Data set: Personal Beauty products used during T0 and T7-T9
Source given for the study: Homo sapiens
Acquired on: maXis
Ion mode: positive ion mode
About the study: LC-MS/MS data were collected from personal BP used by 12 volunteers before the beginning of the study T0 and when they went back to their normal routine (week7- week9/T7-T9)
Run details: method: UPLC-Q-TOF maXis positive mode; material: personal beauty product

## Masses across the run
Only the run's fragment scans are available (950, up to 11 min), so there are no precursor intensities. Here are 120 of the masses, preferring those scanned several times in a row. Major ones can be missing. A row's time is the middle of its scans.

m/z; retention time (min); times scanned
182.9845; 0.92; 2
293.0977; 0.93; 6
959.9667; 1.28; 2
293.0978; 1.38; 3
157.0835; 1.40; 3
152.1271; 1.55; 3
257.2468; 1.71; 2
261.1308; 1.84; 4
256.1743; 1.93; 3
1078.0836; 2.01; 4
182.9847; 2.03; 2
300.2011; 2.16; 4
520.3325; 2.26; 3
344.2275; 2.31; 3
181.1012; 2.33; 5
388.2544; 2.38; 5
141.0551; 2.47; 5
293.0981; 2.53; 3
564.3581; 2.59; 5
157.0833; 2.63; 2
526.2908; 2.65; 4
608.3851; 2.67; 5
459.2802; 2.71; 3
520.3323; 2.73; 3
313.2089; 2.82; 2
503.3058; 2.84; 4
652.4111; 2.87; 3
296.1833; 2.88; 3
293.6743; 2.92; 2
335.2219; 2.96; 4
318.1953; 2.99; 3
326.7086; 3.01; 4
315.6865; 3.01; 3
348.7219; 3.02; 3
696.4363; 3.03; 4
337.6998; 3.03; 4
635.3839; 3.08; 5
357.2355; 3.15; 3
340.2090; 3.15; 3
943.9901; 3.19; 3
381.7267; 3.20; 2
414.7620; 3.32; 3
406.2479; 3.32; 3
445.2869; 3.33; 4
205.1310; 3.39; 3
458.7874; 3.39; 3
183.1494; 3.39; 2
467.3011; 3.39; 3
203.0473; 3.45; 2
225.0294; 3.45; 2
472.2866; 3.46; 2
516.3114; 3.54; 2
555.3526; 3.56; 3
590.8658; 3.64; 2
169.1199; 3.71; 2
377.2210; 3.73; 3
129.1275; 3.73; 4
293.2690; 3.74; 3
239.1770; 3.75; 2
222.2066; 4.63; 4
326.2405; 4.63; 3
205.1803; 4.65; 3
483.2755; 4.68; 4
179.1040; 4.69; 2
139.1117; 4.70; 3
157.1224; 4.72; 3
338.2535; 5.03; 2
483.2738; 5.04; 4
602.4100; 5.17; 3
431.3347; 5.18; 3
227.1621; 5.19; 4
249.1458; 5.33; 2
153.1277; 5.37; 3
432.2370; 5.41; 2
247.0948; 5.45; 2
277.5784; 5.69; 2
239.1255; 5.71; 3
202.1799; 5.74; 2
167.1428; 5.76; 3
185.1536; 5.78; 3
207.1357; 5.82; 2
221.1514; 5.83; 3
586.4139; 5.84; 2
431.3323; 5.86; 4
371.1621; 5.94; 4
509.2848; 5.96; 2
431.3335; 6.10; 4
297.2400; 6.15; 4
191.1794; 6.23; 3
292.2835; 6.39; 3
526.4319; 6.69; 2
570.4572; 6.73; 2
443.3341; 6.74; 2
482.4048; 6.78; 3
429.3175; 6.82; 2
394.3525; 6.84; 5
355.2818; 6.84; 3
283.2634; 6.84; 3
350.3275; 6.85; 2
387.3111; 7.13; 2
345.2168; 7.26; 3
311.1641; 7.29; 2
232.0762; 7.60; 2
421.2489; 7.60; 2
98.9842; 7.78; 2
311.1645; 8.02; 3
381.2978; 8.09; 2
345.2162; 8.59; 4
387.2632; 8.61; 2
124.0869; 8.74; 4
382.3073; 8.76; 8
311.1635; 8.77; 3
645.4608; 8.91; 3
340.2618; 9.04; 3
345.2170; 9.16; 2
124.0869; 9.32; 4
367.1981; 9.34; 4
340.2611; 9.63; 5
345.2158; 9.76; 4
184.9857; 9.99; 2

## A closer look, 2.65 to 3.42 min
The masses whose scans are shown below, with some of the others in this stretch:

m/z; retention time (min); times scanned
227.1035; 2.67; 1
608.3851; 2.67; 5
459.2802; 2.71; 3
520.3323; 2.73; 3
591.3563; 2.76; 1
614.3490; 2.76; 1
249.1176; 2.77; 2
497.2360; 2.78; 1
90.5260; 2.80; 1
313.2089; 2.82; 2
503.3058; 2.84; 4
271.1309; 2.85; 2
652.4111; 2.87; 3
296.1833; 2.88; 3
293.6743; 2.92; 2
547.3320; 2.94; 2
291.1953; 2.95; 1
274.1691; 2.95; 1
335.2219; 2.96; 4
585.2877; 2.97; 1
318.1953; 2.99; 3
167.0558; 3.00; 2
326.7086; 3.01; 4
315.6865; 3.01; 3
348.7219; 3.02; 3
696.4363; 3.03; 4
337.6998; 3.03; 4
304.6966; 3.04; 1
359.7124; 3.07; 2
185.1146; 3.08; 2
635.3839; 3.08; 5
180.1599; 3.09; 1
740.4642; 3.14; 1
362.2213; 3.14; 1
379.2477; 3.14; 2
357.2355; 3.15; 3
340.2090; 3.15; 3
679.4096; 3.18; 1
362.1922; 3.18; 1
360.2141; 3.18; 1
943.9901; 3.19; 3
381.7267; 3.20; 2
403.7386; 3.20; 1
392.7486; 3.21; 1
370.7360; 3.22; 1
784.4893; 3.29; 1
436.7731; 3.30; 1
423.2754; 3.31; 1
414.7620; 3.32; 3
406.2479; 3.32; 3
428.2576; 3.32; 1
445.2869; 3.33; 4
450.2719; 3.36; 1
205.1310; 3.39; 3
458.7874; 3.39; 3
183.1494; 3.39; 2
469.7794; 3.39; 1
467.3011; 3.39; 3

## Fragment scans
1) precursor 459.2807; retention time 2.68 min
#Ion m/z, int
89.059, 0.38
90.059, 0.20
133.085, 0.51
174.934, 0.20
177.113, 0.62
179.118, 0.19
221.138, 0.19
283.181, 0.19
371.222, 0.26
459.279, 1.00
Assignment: The ion is C20H43O11+. May be an in-source fragment.

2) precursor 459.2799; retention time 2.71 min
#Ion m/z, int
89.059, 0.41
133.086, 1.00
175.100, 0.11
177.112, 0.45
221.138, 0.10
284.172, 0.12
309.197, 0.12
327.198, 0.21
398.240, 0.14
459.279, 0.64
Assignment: [M+H]+ of C20H42O11, probably decaethylene glycol, OCCOCCOCCOCCOCCOCCOCCOCCOCCOCCO. This scan alone may not settle the call.
Peak formulas, by exact mass:
m/z 89.059 C4H9O2+ (piece *CCOCCO)
m/z 133.086 C6H13O3+ (piece *CCOCCOCCO)
m/z 177.112 C8H17O4+ (piece *CCOCCOCCOCCO)
m/z 221.138 C10H21O5+ (piece *CCOCCOCCOCCOCCO)
m/z 459.279 precursor
Candidates for C20H42O11 [M+H]+, with the chance of each:
decaethylene glycol, OCCOCCOCCOCCOCCOCCOCCOCCOCCOCCO (0.77)
other (0.23)

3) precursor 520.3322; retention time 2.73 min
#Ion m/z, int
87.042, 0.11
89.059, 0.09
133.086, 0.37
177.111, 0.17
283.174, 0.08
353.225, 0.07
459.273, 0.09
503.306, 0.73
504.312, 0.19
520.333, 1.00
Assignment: undecaethylene glycol, OCCOCCOCCOCCOCCOCCOCCOCCOCCOCCOCCO; C22H46O12, [M+NH4]+. No standard was run. Likely class: Organooxygen compounds.
Peak formulas, by exact mass:
m/z 89.059 C4H9O2+ (piece *CCOCCO)
m/z 133.086 C6H13O3+ (piece *CCOCCOCCO)
m/z 177.111 C8H17O4+ (piece *CCOCCOCCOCCO)
m/z 283.174 C12H27O7+ (piece *OCCOCCOCCOCCOCCOCCO)
m/z 503.306 C22H47O12+ loss of NH3
m/z 520.333 precursor
Candidates for C22H46O12 [M+NH4]+, with the chance of each:
undecaethylene glycol, OCCOCCOCCOCCOCCOCCOCCOCCOCCOCCOCCO (1.00)
other (0.00)

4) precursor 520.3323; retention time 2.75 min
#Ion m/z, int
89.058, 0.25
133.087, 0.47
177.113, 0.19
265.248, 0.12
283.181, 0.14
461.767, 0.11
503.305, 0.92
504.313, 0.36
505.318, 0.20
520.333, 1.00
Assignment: [M+NH4]+ of C22H46O12, probably undecaethylene glycol, OCCOCCOCCOCCOCCOCCOCCOCCOCCOCCOCCO.
Peak formulas, by exact mass:
m/z 133.087 C6H13O3+ (piece *CCOCCOCCO)
m/z 177.113 C8H17O4+ (piece *CCOCCOCCOCCO)
m/z 503.305 C22H47O12+ loss of NH3
m/z 520.333 precursor
Candidates for C22H46O12 [M+NH4]+, with the chance of each:
undecaethylene glycol, OCCOCCOCCOCCOCCOCCOCCOCCOCCOCCOCCO (0.83)
other (0.17)

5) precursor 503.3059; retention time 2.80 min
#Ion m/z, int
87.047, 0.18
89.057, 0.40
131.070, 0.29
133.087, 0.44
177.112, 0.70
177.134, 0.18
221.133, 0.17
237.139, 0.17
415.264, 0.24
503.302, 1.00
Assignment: [M+H]+ of C22H46O12, probably undecaethylene glycol, OCCOCCOCCOCCOCCOCCOCCOCCOCCOCCOCCO.

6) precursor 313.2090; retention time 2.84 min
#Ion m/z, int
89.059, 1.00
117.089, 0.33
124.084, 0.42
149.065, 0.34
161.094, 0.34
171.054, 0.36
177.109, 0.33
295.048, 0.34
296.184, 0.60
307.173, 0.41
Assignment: Losses from the precursor: NH3 to 296.184. Low-mass fragments fit 89.059 C4H9O2+. Commonly read as 89.059 (polyethylene glycol unit), though other structures fit.

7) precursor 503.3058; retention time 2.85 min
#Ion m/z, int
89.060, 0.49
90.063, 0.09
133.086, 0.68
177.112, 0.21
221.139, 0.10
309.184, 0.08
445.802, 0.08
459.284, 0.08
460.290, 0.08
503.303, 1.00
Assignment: [M+H]+ of C22H46O12, probably undecaethylene glycol, OCCOCCOCCOCCOCCOCCOCCOCCOCCOCCOCCO. Likely class: Organooxygen compounds.
Peak formulas, by exact mass:
m/z 89.060 C4H9O2+ (piece *CCOCCO)
m/z 133.086 C6H13O3+ (piece *CCOCCOCCO)
m/z 177.112 C8H17O4+ (piece *CCOCCOCCOCCO)
m/z 221.139 C10H21O5+ (piece *CCOCCOCCOCCOCCO)
m/z 459.284 C20H43O11+ loss of C2H4O
m/z 503.303 precursor
Candidates for C22H46O12 [M+H]+, with the chance of each:
undecaethylene glycol, OCCOCCOCCOCCOCCOCCOCCOCCOCCOCCOCCO (0.83)
other (0.17)

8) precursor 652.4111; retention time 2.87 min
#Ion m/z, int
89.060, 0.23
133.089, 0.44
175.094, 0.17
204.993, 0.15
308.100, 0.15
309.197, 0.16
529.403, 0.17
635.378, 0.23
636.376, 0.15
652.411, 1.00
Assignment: Best ion formula, uncertain: C28H62NO15+.

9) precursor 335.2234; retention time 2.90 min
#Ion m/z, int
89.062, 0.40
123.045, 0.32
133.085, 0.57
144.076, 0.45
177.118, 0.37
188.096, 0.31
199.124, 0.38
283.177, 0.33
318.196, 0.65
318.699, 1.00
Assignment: Losses from the precursor: NH3 to 318.196. Low-mass fragments fit 123.045 C7H7O2+.

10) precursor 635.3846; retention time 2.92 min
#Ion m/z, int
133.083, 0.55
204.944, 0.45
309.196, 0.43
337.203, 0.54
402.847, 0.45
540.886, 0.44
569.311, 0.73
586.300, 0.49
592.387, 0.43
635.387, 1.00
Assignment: Best ion formula, uncertain: C28H59O15+. Much of the strong signal is not assigned to this ion.

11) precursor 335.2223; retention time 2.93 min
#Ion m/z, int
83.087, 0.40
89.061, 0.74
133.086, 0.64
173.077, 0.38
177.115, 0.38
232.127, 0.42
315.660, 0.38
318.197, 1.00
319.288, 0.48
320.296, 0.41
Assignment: Losses from the precursor: NH3 to 318.197. Low-mass fragments fit 89.061 C4H9O2+. Commonly read as 89.061 (polyethylene glycol unit), though other structures fit.

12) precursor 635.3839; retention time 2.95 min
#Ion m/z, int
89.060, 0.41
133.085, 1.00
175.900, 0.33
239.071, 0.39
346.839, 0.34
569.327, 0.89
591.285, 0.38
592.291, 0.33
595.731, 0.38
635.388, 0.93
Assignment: Best ion formula, uncertain: C28H59O15+. This scan alone may not settle the call. Much of the strong signal is not assigned to this ion.

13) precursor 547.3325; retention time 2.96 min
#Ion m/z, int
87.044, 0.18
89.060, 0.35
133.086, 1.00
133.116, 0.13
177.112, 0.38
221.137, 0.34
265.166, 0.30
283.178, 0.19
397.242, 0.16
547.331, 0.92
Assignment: Tentatively dodecaethylene glycol, OCCOCCOCCOCCOCCOCCOCCOCCOCCOCCOCCOCCO (C24H50O13, [M+H]+). Likely class: Organooxygen compounds.
Peak formulas, by exact mass:
m/z 87.044 C4H7O2+
m/z 89.060 C4H9O2+
m/z 133.086 C6H13O3+
m/z 177.112 C8H17O4+
m/z 221.137 C10H21O5+
m/z 265.166 C12H25O6+
m/z 397.242 C18H37O9+ loss of C6H14O4
m/z 547.331 precursor
Candidates for C24H50O13 [M+H]+, with the chance of each:
dodecaethylene glycol, OCCOCCOCCOCCOCCOCCOCCOCCOCCOCCOCCOCCO (0.66)
other (0.34)

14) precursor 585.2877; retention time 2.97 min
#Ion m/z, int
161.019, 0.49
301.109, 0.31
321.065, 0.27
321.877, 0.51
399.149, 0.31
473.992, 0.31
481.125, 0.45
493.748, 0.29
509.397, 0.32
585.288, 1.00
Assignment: Elutes with scan 13, and the two masses fit one molecule, C24H50O13, as [M+H]+ there and [M+K]+ here. So this ion is probably C24H50KO13+.

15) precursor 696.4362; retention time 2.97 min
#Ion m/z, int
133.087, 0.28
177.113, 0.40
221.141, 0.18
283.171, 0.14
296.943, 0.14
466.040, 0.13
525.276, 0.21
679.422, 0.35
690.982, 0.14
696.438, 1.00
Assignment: Best ion formula, uncertain: C30H66NO16+.

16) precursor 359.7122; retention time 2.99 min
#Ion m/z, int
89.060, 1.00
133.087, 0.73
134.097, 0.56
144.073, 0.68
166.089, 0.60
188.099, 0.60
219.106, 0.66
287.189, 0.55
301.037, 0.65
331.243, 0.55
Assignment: Low-mass fragments fit 134.097 C9H12N+, 89.060 C4H9O2+. Commonly read as 89.060 (polyethylene glycol unit), though other structures fit.

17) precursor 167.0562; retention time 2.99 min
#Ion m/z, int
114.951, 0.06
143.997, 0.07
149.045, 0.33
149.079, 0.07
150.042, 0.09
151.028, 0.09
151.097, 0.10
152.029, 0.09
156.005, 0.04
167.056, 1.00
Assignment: Losses from the precursor: H2O to 149.045. Formula candidates: C6H7N4O2+, score 0.20.

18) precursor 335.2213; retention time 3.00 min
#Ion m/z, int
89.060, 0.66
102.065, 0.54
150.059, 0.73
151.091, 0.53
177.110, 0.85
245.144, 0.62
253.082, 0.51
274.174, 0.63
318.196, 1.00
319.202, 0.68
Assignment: Best ion formula, uncertain: C20H31O4+. This spectrum alone may not be enough to confirm it. Much of the strong signal is not assigned to this ion.

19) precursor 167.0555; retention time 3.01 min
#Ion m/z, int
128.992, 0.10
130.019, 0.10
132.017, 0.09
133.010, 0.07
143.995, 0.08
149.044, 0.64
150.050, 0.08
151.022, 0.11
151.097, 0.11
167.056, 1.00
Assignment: Losses from the precursor: H2O to 149.044, H2O + NH3 to 132.017.

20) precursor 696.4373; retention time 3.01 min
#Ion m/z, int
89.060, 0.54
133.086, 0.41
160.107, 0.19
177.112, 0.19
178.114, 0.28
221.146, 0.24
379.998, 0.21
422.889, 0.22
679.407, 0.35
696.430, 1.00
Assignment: Losses from the precursor: NH3 to 679.407. Low-mass fragments fit 160.107 C6H14N3O2+, 89.060 C4H9O2+. Commonly read as 89.060 (polyethylene glycol unit), though other structures fit.

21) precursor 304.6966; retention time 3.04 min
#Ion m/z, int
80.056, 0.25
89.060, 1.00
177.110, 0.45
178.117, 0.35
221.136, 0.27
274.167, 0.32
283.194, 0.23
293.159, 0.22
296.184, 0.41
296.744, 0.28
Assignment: Low-mass fragments fit 89.060 C4H9O2+. Commonly read as 89.060 (polyethylene glycol unit), though other structures fit.

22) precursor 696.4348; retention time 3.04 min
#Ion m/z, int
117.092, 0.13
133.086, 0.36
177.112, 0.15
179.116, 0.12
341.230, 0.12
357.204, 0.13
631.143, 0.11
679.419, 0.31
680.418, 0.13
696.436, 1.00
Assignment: Best ion formula, uncertain: C30H66NO16+. This scan alone may not settle the call.

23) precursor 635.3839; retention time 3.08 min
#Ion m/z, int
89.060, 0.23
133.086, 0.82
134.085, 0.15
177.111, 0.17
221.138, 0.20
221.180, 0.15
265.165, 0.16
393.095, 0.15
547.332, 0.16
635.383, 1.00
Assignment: [M+H]+ of C28H58O15, probably HO-PEG14-OH, OCCOCCOCCOCCOCCOCCOCCOCCOCCOCCOCCOCCOCCOCCO. Likely class: Organooxygen compounds.
Peak formulas, by exact mass:
m/z 89.060 C4H9O2+ (piece *CCOCCO)
m/z 133.086 C6H13O3+ (piece *CCOCCOCCO)
m/z 177.111 C8H17O4+ (piece *CCOCCOCCOCCO)
m/z 221.138 C10H21O5+ (piece *CCOCCOCCOCCOCCO)
m/z 265.165 C12H25O6+ (piece *CCOCCOCCOCCOCCOCCO)
m/z 547.332 C24H51O13+ (piece *OCCOCCOCCOCCOCCOCCOCCOCCOCCOCCOCCOCCO)
m/z 635.383 precursor
Candidates for C28H58O15 [M+H]+, with the chance of each:
HO-PEG14-OH, OCCOCCOCCOCCOCCOCCOCCOCCOCCOCCOCCOCCOCCOCCO (0.83)
other (0.17)

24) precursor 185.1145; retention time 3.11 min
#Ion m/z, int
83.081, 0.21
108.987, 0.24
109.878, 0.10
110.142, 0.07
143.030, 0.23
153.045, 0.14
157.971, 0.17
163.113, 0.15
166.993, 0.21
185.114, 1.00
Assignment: Best ion formula, uncertain: C8H18NaO3+. This ion alone may not settle the call. Much of the strong signal is not assigned to this ion.

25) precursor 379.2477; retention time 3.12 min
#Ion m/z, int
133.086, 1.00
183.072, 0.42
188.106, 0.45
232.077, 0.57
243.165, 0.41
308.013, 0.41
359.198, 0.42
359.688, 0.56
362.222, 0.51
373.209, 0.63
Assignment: Losses from the precursor: NH3 to 362.222.

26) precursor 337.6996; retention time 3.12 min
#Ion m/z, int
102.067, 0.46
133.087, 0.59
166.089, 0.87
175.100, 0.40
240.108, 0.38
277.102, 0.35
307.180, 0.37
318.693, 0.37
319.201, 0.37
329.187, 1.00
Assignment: Unassigned.

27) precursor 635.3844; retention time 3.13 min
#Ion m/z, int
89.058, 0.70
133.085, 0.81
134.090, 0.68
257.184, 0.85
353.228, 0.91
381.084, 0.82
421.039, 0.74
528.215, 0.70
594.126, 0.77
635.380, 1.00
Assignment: Best ion formula, uncertain: C28H59O15+. Much of the strong signal is not assigned to this ion.

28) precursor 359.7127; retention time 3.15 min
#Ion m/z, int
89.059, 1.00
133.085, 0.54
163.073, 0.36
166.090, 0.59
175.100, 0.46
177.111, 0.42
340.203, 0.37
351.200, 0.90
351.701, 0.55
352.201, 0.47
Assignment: Low-mass fragments fit 89.059 C4H9O2+. Commonly read as 89.059 (polyethylene glycol unit), though other structures fit.

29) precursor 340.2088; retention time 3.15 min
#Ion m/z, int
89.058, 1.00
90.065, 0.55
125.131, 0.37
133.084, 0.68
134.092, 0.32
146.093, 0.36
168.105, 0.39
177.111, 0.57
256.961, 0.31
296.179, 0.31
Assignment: Low-mass fragments fit 125.131 C9H17+.

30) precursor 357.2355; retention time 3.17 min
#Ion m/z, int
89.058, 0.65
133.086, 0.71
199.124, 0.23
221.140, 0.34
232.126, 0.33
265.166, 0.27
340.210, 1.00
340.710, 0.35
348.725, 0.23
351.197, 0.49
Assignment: Losses from the precursor: NH3 to 340.210.

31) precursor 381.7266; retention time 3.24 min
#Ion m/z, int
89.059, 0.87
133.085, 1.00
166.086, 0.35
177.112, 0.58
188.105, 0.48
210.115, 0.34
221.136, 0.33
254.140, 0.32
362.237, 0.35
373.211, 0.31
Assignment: Low-mass fragments fit 89.059 C4H9O2+. Commonly read as 89.059 (polyethylene glycol unit), though other structures fit.

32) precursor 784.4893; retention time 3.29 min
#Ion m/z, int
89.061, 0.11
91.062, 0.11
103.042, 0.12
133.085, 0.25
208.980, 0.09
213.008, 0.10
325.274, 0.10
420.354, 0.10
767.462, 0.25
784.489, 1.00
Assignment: Best ion formula, uncertain: C34H74NO18+.

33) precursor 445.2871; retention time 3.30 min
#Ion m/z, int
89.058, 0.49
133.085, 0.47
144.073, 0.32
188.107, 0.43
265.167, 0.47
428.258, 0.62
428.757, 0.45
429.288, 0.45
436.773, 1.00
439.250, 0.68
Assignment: Losses from the precursor: NH3 to 428.258. Low-mass fragments fit 89.058 C4H9O2+. Commonly read as 89.058 (polyethylene glycol unit), though other structures fit.

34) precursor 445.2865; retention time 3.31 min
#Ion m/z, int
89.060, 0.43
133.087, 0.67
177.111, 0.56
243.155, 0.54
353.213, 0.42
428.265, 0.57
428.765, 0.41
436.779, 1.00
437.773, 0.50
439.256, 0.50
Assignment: Low-mass fragments fit 89.060 C4H9O2+. Commonly read as 89.060 (polyethylene glycol unit), though other structures fit.

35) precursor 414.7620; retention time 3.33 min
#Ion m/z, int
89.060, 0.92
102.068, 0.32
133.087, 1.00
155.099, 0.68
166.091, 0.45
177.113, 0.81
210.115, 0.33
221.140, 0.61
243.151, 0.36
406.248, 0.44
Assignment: Low-mass fragments fit 89.060 C4H9O2+. Commonly read as 89.060 (polyethylene glycol unit), though other structures fit.

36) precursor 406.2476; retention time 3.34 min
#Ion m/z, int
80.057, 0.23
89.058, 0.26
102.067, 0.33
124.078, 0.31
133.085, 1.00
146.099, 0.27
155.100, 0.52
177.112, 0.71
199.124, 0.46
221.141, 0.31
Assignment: Unassigned.

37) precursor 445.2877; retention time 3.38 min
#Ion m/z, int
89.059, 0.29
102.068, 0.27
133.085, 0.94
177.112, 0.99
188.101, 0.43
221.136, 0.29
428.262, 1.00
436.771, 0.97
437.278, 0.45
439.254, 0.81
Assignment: Losses from the precursor: NH3 to 428.262. Low-mass fragments fit 89.059 C4H9O2+. Commonly read as 89.059 (polyethylene glycol unit), though other structures fit.

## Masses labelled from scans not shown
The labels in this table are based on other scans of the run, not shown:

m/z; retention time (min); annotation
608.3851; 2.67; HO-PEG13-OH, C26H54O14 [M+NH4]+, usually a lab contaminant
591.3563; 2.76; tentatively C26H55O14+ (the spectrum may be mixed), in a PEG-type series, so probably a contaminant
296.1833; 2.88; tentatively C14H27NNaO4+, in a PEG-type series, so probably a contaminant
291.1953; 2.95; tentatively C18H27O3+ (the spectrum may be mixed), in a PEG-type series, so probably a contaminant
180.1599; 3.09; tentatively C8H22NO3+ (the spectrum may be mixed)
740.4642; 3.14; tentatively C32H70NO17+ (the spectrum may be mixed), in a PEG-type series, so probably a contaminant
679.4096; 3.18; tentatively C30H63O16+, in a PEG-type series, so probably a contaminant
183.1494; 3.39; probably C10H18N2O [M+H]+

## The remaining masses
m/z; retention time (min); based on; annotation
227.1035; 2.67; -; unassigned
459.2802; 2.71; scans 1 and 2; likely decaethylene glycol, C20H42O11 [M+H]+, usually a lab contaminant
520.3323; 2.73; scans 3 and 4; undecaethylene glycol, C22H46O12 [M+NH4]+, usually a lab contaminant
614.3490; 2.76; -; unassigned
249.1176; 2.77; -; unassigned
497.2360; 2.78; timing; probably [M+K]+ of the molecule that gives 459.2802 (likely decaethylene glycol), usually a lab contaminant
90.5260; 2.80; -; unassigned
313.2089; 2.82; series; likely an ethoxylated polymer, one of a series 44.026 Da apart in neutral mass
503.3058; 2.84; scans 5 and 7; likely undecaethylene glycol, C22H46O12 [M+H]+, usually a lab contaminant
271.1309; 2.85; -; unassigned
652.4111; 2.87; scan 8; tentatively C28H62NO15+, in a PEG-type series, so probably a contaminant
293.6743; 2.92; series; likely an ethoxylated polymer, one of a series 44.026 Da apart in neutral mass
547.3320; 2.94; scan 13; tentatively dodecaethylene glycol, C24H50O13 [M+H]+, usually a lab contaminant
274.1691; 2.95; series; likely an ethoxylated polymer, one of a series 44.026 Da apart in neutral mass
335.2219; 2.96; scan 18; tentatively C20H31O4+ (the spectrum may be mixed), in a PEG-type series, so probably a contaminant
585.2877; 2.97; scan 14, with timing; probably [M+K]+ of the molecule that gives 547.3320 (tentatively dodecaethylene glycol), usually a lab contaminant
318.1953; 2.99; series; likely an ethoxylated polymer, one of a series 44.026 Da apart in neutral mass
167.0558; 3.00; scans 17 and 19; unassigned
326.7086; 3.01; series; likely an ethoxylated polymer, one of a series 44.026 Da apart in neutral mass
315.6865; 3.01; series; likely an ethoxylated polymer, one of a series 44.026 Da apart in neutral mass
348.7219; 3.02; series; likely an ethoxylated polymer, one of a series 44.026 Da apart in neutral mass
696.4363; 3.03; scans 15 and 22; tentatively C30H66NO16+, in a PEG-type series, so probably a contaminant
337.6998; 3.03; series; likely an ethoxylated polymer, one of a series 44.026 Da apart in neutral mass
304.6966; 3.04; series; likely an ethoxylated polymer, one of a series 44.026 Da apart in neutral mass
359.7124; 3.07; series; likely an ethoxylated polymer, one of a series 44.026 Da apart in neutral mass
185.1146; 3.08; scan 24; tentatively C8H18NaO3+ (the spectrum may be mixed)
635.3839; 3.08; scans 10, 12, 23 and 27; likely HO-PEG14-OH, C28H58O15 [M+H]+, usually a lab contaminant
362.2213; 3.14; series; likely an ethoxylated polymer, one of a series 44.026 Da apart in neutral mass
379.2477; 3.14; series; likely an ethoxylated polymer, one of a series 44.026 Da apart in neutral mass
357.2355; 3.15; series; likely an ethoxylated polymer, one of a series 44.026 Da apart in neutral mass
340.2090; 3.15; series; likely an ethoxylated polymer, one of a series 44.026 Da apart in neutral mass
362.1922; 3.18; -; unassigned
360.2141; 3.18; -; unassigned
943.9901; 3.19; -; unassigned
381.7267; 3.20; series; likely an ethoxylated polymer, one of a series 44.026 Da apart in neutral mass
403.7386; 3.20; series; likely an ethoxylated polymer, one of a series 44.026 Da apart in neutral mass
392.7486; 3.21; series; likely an ethoxylated polymer, one of a series 44.026 Da apart in neutral mass
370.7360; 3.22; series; likely an ethoxylated polymer, one of a series 44.026 Da apart in neutral mass
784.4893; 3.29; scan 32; tentatively C34H74NO18+, in a PEG-type series, so probably a contaminant
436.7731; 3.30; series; likely an ethoxylated polymer, one of a series 44.026 Da apart in neutral mass
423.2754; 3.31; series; likely an ethoxylated polymer, one of a series 44.026 Da apart in neutral mass
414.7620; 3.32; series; likely an ethoxylated polymer, one of a series 44.026 Da apart in neutral mass
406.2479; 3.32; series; likely an ethoxylated polymer, one of a series 44.026 Da apart in neutral mass
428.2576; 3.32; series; likely an ethoxylated polymer, one of a series 44.026 Da apart in neutral mass
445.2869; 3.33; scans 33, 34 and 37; unassigned
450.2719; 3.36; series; likely an ethoxylated polymer, one of a series 44.026 Da apart in neutral mass
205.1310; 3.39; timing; probably [M+Na]+ of the molecule that gives 183.1494 (C10H18N2O)
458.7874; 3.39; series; likely an ethoxylated polymer, one of a series 44.026 Da apart in neutral mass
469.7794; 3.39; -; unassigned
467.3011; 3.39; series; likely an ethoxylated polymer, one of a series 44.026 Da apart in neutral mass

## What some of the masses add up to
- At 2.71 min, 2 masses probably come from one molecule, likely decaethylene glycol (C20H42O11), usually a lab contaminant: 459.2802 [M+H]+ and 497.2360 [M+K]+.
- At 2.94 min, 2 masses probably come from one molecule, tentatively dodecaethylene glycol (C24H50O13), usually a lab contaminant: 547.3320 [M+H]+ and 585.2877 [M+K]+.
- At 3.39 min, 2 masses probably come from one molecule, C10H18N2O: 183.1494 [M+H]+ and 205.1310 [M+Na]+.